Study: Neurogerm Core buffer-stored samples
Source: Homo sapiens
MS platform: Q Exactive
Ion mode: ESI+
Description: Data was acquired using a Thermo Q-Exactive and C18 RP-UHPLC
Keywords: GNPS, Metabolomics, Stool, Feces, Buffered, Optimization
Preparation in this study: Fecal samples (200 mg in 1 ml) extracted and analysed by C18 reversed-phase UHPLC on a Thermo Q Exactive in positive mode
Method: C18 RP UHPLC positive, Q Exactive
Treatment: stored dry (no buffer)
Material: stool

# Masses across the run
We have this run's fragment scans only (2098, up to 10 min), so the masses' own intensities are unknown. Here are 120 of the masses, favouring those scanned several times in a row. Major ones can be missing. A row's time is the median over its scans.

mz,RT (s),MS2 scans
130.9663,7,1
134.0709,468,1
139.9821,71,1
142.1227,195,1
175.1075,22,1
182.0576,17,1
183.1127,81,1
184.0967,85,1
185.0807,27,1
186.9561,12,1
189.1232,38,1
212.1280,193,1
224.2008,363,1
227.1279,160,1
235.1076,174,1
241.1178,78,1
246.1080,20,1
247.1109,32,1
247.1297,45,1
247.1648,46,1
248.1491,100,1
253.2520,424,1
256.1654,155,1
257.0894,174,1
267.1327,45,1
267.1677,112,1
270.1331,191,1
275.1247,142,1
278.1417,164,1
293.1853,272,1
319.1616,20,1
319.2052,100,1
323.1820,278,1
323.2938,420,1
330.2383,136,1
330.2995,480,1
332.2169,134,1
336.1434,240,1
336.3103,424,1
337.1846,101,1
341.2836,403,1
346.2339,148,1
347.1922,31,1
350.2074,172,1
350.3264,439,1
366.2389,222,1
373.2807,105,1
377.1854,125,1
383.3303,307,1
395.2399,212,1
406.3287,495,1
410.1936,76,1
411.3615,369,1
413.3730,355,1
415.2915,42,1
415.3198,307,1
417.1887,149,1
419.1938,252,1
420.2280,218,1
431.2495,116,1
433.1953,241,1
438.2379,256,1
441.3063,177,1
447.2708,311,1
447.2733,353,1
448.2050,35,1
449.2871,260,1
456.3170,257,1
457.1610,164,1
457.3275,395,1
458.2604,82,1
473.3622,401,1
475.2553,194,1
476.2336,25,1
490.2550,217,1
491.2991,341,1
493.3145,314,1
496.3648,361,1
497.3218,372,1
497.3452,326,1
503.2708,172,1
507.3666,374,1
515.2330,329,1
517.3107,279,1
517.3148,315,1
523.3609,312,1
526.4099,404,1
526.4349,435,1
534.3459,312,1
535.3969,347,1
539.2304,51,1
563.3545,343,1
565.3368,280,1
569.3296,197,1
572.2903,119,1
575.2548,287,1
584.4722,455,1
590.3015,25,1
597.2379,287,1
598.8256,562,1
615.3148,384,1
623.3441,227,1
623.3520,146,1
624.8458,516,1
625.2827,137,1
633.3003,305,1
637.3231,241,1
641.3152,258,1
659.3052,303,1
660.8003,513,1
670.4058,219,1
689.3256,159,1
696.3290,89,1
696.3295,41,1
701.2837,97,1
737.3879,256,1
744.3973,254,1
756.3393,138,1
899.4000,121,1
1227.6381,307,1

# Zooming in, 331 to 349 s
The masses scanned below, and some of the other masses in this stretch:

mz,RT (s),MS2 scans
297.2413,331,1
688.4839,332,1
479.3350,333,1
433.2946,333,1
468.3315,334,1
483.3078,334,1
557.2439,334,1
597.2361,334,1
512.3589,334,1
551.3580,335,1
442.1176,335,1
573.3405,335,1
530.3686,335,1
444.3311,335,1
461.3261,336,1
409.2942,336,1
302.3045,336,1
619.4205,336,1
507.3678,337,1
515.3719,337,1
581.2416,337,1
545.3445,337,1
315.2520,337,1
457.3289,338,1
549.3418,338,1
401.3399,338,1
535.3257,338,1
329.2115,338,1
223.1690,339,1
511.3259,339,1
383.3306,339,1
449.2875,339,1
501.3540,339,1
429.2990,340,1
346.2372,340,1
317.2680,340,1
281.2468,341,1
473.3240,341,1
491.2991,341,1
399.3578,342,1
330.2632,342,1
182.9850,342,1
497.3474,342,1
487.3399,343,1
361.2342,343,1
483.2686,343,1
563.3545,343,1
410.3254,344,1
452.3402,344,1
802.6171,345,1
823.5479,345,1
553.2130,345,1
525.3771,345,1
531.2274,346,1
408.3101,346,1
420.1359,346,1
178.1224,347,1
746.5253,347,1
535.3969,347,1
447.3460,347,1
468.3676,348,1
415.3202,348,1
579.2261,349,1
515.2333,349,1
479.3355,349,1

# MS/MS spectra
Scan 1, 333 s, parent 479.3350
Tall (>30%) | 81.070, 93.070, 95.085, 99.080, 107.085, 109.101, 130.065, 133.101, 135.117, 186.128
C28H47O6+; most likely C28H46O6 as [M+H]+. No structure assigned.

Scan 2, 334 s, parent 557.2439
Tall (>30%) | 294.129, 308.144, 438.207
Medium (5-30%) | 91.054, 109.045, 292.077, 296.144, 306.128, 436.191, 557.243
Fragments: 109.045 C7H6F+, 91.054 C7H7+. C33H34FN2O5+; most likely C33H33FN2O5 as [M+H]+. No structure assigned.
Chance of each structure for C33H33FN2O5 [M+H]+:
  CC(C)C1(C(=O)Nc2ccccc2)C(=O)N(CCC2CC(O)CC(=O)O2)C(c2ccc(F)cc2)=C1c1ccccc1 (0.16)
  CC(C)c1c(OC(=O)Nc2ccccc2)c(-c2ccccc2)c(-c2ccc(F)cc2)n1CCC1CC(O)CC(=O)O1 (0.05)
  CC(C)c1c(C(=O)Nc2ccccc2)c(-c2ccccc2O)c(-c2ccc(F)cc2)n1CCC1CC(O)CC(=O)O1 (in silico) (0.03)
  other (0.76)

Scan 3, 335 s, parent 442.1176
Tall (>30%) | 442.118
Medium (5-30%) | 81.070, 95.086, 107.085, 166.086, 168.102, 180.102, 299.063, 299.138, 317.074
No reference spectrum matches. No confident formula. Low-mass fragments fit 107.085 C8H11+, 95.086 C7H11+, 81.070 C6H9+.

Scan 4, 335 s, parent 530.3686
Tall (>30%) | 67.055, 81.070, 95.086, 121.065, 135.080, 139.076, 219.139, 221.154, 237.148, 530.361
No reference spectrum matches. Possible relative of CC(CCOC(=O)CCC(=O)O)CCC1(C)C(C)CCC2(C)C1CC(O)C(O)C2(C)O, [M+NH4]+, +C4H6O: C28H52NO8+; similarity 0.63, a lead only. Candidate ion formulas, none certain: C28H52NO8+, score 0.59. Under C28H52NO8+: peaks explained: 221.154 C14H21O2+, 219.139 C14H19O2+, 95.086 C7H11+, 81.070 C6H9+.

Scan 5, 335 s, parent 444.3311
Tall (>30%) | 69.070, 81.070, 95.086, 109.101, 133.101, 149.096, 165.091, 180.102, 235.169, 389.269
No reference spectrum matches. Candidate ion formulas, none certain: C24H46NO6+, score 0.49. Low-mass fragments fit 149.096 C10H13O+, 133.101 C10H13+, 95.086 C7H11+, 81.070 C6H9+, 69.070 C5H9+.

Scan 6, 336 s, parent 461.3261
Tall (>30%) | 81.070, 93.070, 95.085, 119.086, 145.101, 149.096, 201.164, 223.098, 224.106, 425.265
Comes out with scan 1, and the two masses fit one molecule, C28H46O6, as [M+H]+ there and [M+H-H2O]+ here. That would make the ion C28H45O5+.

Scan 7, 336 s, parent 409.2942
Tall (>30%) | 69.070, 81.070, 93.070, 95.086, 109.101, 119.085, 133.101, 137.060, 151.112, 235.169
Tentative composition C24H41O5+.

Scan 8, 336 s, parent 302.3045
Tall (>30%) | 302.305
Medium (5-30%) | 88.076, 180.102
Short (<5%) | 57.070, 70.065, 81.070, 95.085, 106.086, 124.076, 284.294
Ion formula C18H40NO2+; adduct and structure open.

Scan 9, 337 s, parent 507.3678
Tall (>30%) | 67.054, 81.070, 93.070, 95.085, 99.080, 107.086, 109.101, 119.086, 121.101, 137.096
Ion formula C30H51O6+; adduct and structure open.

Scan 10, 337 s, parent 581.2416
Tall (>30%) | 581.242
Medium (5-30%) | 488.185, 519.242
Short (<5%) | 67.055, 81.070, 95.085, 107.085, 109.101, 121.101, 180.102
Assigned ions: 519.242 C32H33FN2NaO2+, 180.102 C10H14NO2+, 109.101 C8H13+, 95.085 C7H11+, 81.070 C6H9+, 67.055 C5H7+. Tentative composition C33H35FN2NaO5+.

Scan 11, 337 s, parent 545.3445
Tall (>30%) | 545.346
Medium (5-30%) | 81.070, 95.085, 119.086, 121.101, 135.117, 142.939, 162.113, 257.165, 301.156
Assigned product ions: 135.117 C10H15+, 121.101 C9H13+, 119.086 C9H11+, 95.085 C7H11+, 81.070 C6H9+. Tentative composition C32H49O7+.

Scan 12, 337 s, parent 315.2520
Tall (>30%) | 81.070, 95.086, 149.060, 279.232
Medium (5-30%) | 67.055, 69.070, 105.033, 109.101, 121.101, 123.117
Ion formula C18H35O4+; adduct and structure open.

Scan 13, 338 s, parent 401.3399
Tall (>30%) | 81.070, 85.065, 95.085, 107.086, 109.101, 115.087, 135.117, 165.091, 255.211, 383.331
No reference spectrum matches. No confident formula. Losses from the precursor: H2O to 383.331. Low-mass fragments fit 115.087 C5H11N2O+, 109.101 C8H13+, 107.086 C8H11+, 95.085 C7H11+, 81.070 C6H9+.

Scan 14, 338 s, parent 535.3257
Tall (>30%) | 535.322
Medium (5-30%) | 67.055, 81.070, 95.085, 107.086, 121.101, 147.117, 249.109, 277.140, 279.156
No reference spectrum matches. No confident formula. Low-mass fragments fit 147.117 C11H15+, 121.101 C9H13+, 107.086 C8H11+, 95.085 C7H11+, 81.070 C6H9+.

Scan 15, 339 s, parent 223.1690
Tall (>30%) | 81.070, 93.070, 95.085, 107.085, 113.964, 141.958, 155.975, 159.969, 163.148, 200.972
Tentative composition C14H23O2+.

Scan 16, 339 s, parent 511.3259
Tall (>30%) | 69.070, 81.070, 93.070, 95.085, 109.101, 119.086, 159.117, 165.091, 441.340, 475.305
Fragments: 95.085 C7H11+, 81.070 C6H9+. C28H47O8+; most likely C28H46O8 as [M+H]+. No structure assigned.

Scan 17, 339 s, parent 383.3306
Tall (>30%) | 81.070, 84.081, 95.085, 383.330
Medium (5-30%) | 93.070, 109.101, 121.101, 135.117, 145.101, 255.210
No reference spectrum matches. No confident formula. Low-mass fragments fit 121.101 C9H13+, 109.101 C8H13+, 95.085 C7H11+, 84.081 C5H10N+, 81.070 C6H9+.

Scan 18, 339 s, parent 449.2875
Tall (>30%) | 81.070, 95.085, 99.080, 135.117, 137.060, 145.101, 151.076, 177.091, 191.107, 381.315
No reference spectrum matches. No confident formula. Low-mass fragments fit 145.101 C11H13+, 135.117 C10H15+, 95.085 C7H11+, 81.070 C6H9+.

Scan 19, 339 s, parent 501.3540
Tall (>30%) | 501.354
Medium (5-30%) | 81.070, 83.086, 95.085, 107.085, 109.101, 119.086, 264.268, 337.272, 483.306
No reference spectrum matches. Candidate ion formulas, none certain: C31H49O5+, score 0.11; C26H49N2O7+, score 0.10. Low-mass fragments fit 119.086 C9H11+, 109.101 C8H13+, 95.085 C7H11+, 83.086 C6H11+, 81.070 C6H9+.

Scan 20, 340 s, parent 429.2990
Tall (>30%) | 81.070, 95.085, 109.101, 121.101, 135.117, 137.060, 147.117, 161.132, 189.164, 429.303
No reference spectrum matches. No confident formula. Low-mass fragments fit 135.117 C10H15+, 121.101 C9H13+, 109.101 C8H13+, 95.085 C7H11+, 81.070 C6H9+.

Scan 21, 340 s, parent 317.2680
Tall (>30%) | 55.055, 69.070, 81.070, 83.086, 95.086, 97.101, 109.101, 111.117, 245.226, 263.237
[M+H]+ of C18H36O4; probably 9,10-Dihydroxystearic acid, CCCCCCCCC(O)C(O)CCCCCCCC(=O)O or a near isomer.

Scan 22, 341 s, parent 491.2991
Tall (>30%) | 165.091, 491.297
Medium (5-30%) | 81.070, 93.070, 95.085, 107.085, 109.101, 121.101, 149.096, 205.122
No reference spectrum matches. Candidate ion formulas, none certain: C28H43O7+, score 0.72. Under C28H43O7+: peaks explained: 165.091 C10H13O2+, 95.085 C7H11+, 81.070 C6H9+.

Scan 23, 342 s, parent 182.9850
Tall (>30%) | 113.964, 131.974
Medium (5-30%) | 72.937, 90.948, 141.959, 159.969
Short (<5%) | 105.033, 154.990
Likely inorganic or metal-containing ion.

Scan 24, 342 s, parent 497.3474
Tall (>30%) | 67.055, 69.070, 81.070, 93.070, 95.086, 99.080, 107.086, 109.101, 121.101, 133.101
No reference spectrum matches. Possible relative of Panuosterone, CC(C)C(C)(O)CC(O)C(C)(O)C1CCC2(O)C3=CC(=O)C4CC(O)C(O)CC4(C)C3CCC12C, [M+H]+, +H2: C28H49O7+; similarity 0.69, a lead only. Candidate ion formulas, none certain: C28H49O7+, score 0.66. Top candidate: [M+H]+ of C28H48O7. Under C28H49O7+: assigned ions: 95.086 C7H11+, 81.070 C6H9+.

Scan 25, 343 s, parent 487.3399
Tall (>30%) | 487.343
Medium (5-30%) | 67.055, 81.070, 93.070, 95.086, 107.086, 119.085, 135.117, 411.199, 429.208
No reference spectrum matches. No confident formula. Low-mass fragments fit 119.085 C9H11+, 95.086 C7H11+, 93.070 C7H9+, 81.070 C6H9+, 67.055 C5H7+.

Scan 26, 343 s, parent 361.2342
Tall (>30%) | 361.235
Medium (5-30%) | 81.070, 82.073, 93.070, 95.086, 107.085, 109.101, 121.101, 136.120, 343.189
Elutes with scan 21, and the two masses fit one molecule, C18H36O4, as [M+H]+ there and [M+2Na-H]+ here. Going by this scan only: C20H34NaO4+; most likely C20H34O4 as [M+Na]+. No structure assigned.

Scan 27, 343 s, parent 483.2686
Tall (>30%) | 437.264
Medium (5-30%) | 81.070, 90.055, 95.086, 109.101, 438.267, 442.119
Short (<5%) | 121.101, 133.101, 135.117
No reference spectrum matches. Candidate ion formulas, none certain: C24H39N2O8+, score 0.79. Losses from the precursor: CH2O2 to 437.264. Low-mass fragments fit 109.101 C8H13+, 95.086 C7H11+, 90.055 C3H8NO2+, 81.070 C6H9+.

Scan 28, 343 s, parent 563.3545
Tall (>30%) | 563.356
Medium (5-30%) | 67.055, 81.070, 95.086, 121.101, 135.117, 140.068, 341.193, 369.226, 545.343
Fragments: 545.343 C30H50NaO7+, 135.117 C10H15+, 95.086 C7H11+, 81.070 C6H9+. Tentative composition C30H52NaO8+.

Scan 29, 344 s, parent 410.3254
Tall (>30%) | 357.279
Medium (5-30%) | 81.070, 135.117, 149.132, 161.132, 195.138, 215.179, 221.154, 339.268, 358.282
Peaks explained: 357.279 C24H37O2+, 339.268 C24H35O+, 215.179 C16H23+. [M+NH4]+ of C24H40O4: ChenoDeoxyCholic acid, CC(CCC(=O)O)C1CCC2C3C(O)CC4CC(O)CCC4(C)C3CCC12C, or an isomer much like it.

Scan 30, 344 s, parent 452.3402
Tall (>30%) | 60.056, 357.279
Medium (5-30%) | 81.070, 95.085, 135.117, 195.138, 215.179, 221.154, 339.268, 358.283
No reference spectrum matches. No confident formula. Low-mass fragments fit 135.117 C10H15+, 95.085 C7H11+, 81.070 C6H9+.

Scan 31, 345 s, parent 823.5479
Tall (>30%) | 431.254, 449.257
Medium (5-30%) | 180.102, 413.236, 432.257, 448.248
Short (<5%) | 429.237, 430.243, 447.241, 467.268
Comes out with scan 29, and the two masses fit one molecule, C24H40O4, as [M+NH4]+ there and [2M+K]+ here. The ion is then C48H80KO8+.

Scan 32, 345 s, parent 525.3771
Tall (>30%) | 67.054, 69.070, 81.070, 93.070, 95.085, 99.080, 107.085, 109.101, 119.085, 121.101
Assigned ions: 95.085 C7H11+, 81.070 C6H9+. Tentative composition C30H53O7+.
Chance of each structure for C30H52O7 [M+H]+:
  Cubensic acid, CCC(C)CC(C=C(C)C(O)C(C)C=CC(O)C(C)C=CC(O)C(C)C=C(C)C(O)C(C)C(=O)O)CO (0.10)
  other (0.90)

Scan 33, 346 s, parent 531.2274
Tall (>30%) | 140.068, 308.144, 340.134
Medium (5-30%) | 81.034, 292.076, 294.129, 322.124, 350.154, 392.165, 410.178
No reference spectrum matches. Candidate ion formulas, none certain: C32H32N2NaO4+, score 0.28.

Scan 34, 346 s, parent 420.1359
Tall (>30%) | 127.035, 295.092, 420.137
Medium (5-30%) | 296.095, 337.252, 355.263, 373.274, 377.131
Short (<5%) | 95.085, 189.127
Likely Dolutegravir, CC1CCOC2Cn3cc(C(=O)NCc4ccc(F)cc4F)c(=O)c(O)c3C(=O)N12 (C20H19F2N3O5, [M+H]+).
Chance of each structure for C20H19F2N3O5 [M+H]+:
  Dolutegravir, CC1CCOC2Cn3cc(C(=O)NCc4ccc(F)cc4F)c(=O)c(O)c3C(=O)N12 (0.83)
  COc1c2n(cc(C(=O)NCc3ccc(F)cc3F)c1=O)CC1OCC(C)N1C2=O (0.05)
  other (0.12)

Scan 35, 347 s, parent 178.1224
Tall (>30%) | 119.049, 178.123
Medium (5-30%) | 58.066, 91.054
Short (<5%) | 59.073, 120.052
Ion formula C11H16NO+; adduct and structure open.
Chance of each structure for C11H16NO [M]+:
  (3-formylphenyl)methyl-trimethylazanium, C[N+](C)(C)Cc1cccc(C=O)c1 (0.34)
  (2-formylphenyl)methyl-trimethylazanium, C[N+](C)(C)Cc1ccccc1C=O (0.27)
  trimethyl(phenacyl)azanium, C[N+](C)(C)CC(=O)c1ccccc1 (0.16)
  (4-formylphenyl)methyl-trimethylazanium, C[N+](C)(C)Cc1ccc(C=O)cc1 (0.04)
  other (0.19)

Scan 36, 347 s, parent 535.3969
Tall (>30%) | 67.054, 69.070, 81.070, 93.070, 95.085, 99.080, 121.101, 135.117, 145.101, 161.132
Fragments: 161.132 C12H17+, 121.101 C9H13+, 95.085 C7H11+, 93.070 C7H9+, 81.070 C6H9+, 69.070 C5H9+. C32H55O6+; most likely C32H54O6 as [M+H]+. No structure assigned.
Chance of each structure for C32H54O6 [M+H]+:
  C=CC=CC(C)C1OC(=O)CCC=CC(C)C(O)CC(O)C=CC(C)C(O)C(C)CC(C)CCC(O)C1C (0.21)
  C=CC=CC(C)C(O)C(C)C1CCC(C)CC(C)C(O)C(C)C=CC(O)CC(O)C(C)C=CCCC(=O)O1 (0.03)
  other (0.76)

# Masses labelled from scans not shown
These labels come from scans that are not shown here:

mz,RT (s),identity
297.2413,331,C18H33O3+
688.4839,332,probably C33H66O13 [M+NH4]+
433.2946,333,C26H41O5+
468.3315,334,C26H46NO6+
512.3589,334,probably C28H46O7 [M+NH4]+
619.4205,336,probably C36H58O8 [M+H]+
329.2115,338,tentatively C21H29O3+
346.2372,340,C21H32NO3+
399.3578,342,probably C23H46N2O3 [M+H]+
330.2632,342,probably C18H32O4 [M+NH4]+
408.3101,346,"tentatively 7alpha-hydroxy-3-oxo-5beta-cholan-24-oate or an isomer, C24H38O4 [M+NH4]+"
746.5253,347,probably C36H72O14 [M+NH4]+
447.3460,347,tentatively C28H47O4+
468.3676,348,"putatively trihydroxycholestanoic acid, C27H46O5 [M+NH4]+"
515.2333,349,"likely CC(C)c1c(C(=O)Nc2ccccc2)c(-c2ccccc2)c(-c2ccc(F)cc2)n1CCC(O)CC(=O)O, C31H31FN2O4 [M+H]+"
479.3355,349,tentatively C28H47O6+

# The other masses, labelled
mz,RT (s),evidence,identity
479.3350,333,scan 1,probably C28H46O6 [M+H]+
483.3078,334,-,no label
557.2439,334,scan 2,probably C33H33FN2O5 [M+H]+
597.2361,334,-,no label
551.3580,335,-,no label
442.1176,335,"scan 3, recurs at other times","no label (perhaps background, or a peak's tail)"
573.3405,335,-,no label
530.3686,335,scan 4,no label
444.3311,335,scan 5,no label
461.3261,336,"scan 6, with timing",probably [M+H-H2O]+ of the molecule that gives 479.3350 (C28H46O6)
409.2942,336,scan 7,tentatively C24H41O5+
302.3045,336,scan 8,C18H40NO2+
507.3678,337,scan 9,C30H51O6+
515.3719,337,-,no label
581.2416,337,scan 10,tentatively C33H35FN2NaO5+
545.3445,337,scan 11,tentatively C32H49O7+
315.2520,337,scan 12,C18H35O4+
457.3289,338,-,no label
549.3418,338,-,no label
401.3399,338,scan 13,no label
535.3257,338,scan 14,no label
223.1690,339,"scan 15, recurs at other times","tentatively C14H23O2+ (perhaps background, or a peak's tail)"
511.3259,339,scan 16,probably C28H46O8 [M+H]+
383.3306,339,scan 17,no label
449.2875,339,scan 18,no label
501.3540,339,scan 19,no label
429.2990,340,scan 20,no label
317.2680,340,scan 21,"likely 9,10-Dihydroxystearic acid or an isomer, C18H36O4 [M+H]+"
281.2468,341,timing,"probably [M+H-2H2O]+ of the molecule that gives 317.2680 (likely 9,10-Dihydroxystearic acid or an isomer)"
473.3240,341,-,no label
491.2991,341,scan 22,no label
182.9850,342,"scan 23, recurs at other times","probably an inorganic or metal-containing ion (perhaps background, or a peak's tail)"
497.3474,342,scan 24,no label
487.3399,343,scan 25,no label
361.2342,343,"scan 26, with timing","probably C20H34O4 [M+Na]+, though it may just be [M+2Na-H]+ of the molecule that gives 317.2680 (likely 9,10-Dihydroxystearic acid or an isomer)"
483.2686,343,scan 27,no label
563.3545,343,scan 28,tentatively C30H52NaO8+
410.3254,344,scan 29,"ChenoDeoxyCholic acid or an isomer, C24H40O4 [M+NH4]+"
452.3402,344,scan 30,no label
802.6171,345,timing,probably [2M+NH4]+ of the molecule that gives 410.3254 (ChenoDeoxyCholic acid or an isomer)
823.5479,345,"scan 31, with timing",probably [2M+K]+ of the molecule that gives 410.3254 (ChenoDeoxyCholic acid or an isomer)
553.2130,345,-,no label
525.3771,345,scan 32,tentatively C30H53O7+
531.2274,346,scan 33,no label
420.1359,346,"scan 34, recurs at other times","likely Dolutegravir, C20H19F2N3O5 [M+H]+ (perhaps background, or a peak's tail)"
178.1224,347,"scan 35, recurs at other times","C11H16NO+ (perhaps background, or a peak's tail)"
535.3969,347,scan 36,probably C32H54O6 [M+H]+
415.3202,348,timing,probably [M+H-2H2O]+ of the molecule that gives 468.3676 (putatively trihydroxycholestanoic acid)
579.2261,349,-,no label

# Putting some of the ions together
- At 333 s, 2 masses probably come from one molecule, C28H46O6: 479.3350 [M+H]+ and 461.3261 [M+H-H2O]+.
- At 340 s, 2 masses probably come from one molecule, likely 9,10-Dihydroxystearic acid or an isomer (C18H36O4): 317.2680 [M+H]+ and 281.2468 [M+H-2H2O]+.
- At 344 s, 3 masses probably come from one molecule, ChenoDeoxyCholic acid or an isomer (C24H40O4): 410.3254 [M+NH4]+, 802.6171 [2M+NH4]+ and 823.5479 [2M+K]+.
- At 348 s, 2 masses probably come from one molecule, putatively trihydroxycholestanoic acid (C27H46O5): 468.3676 [M+NH4]+ and 415.3202 [M+H-2H2O]+.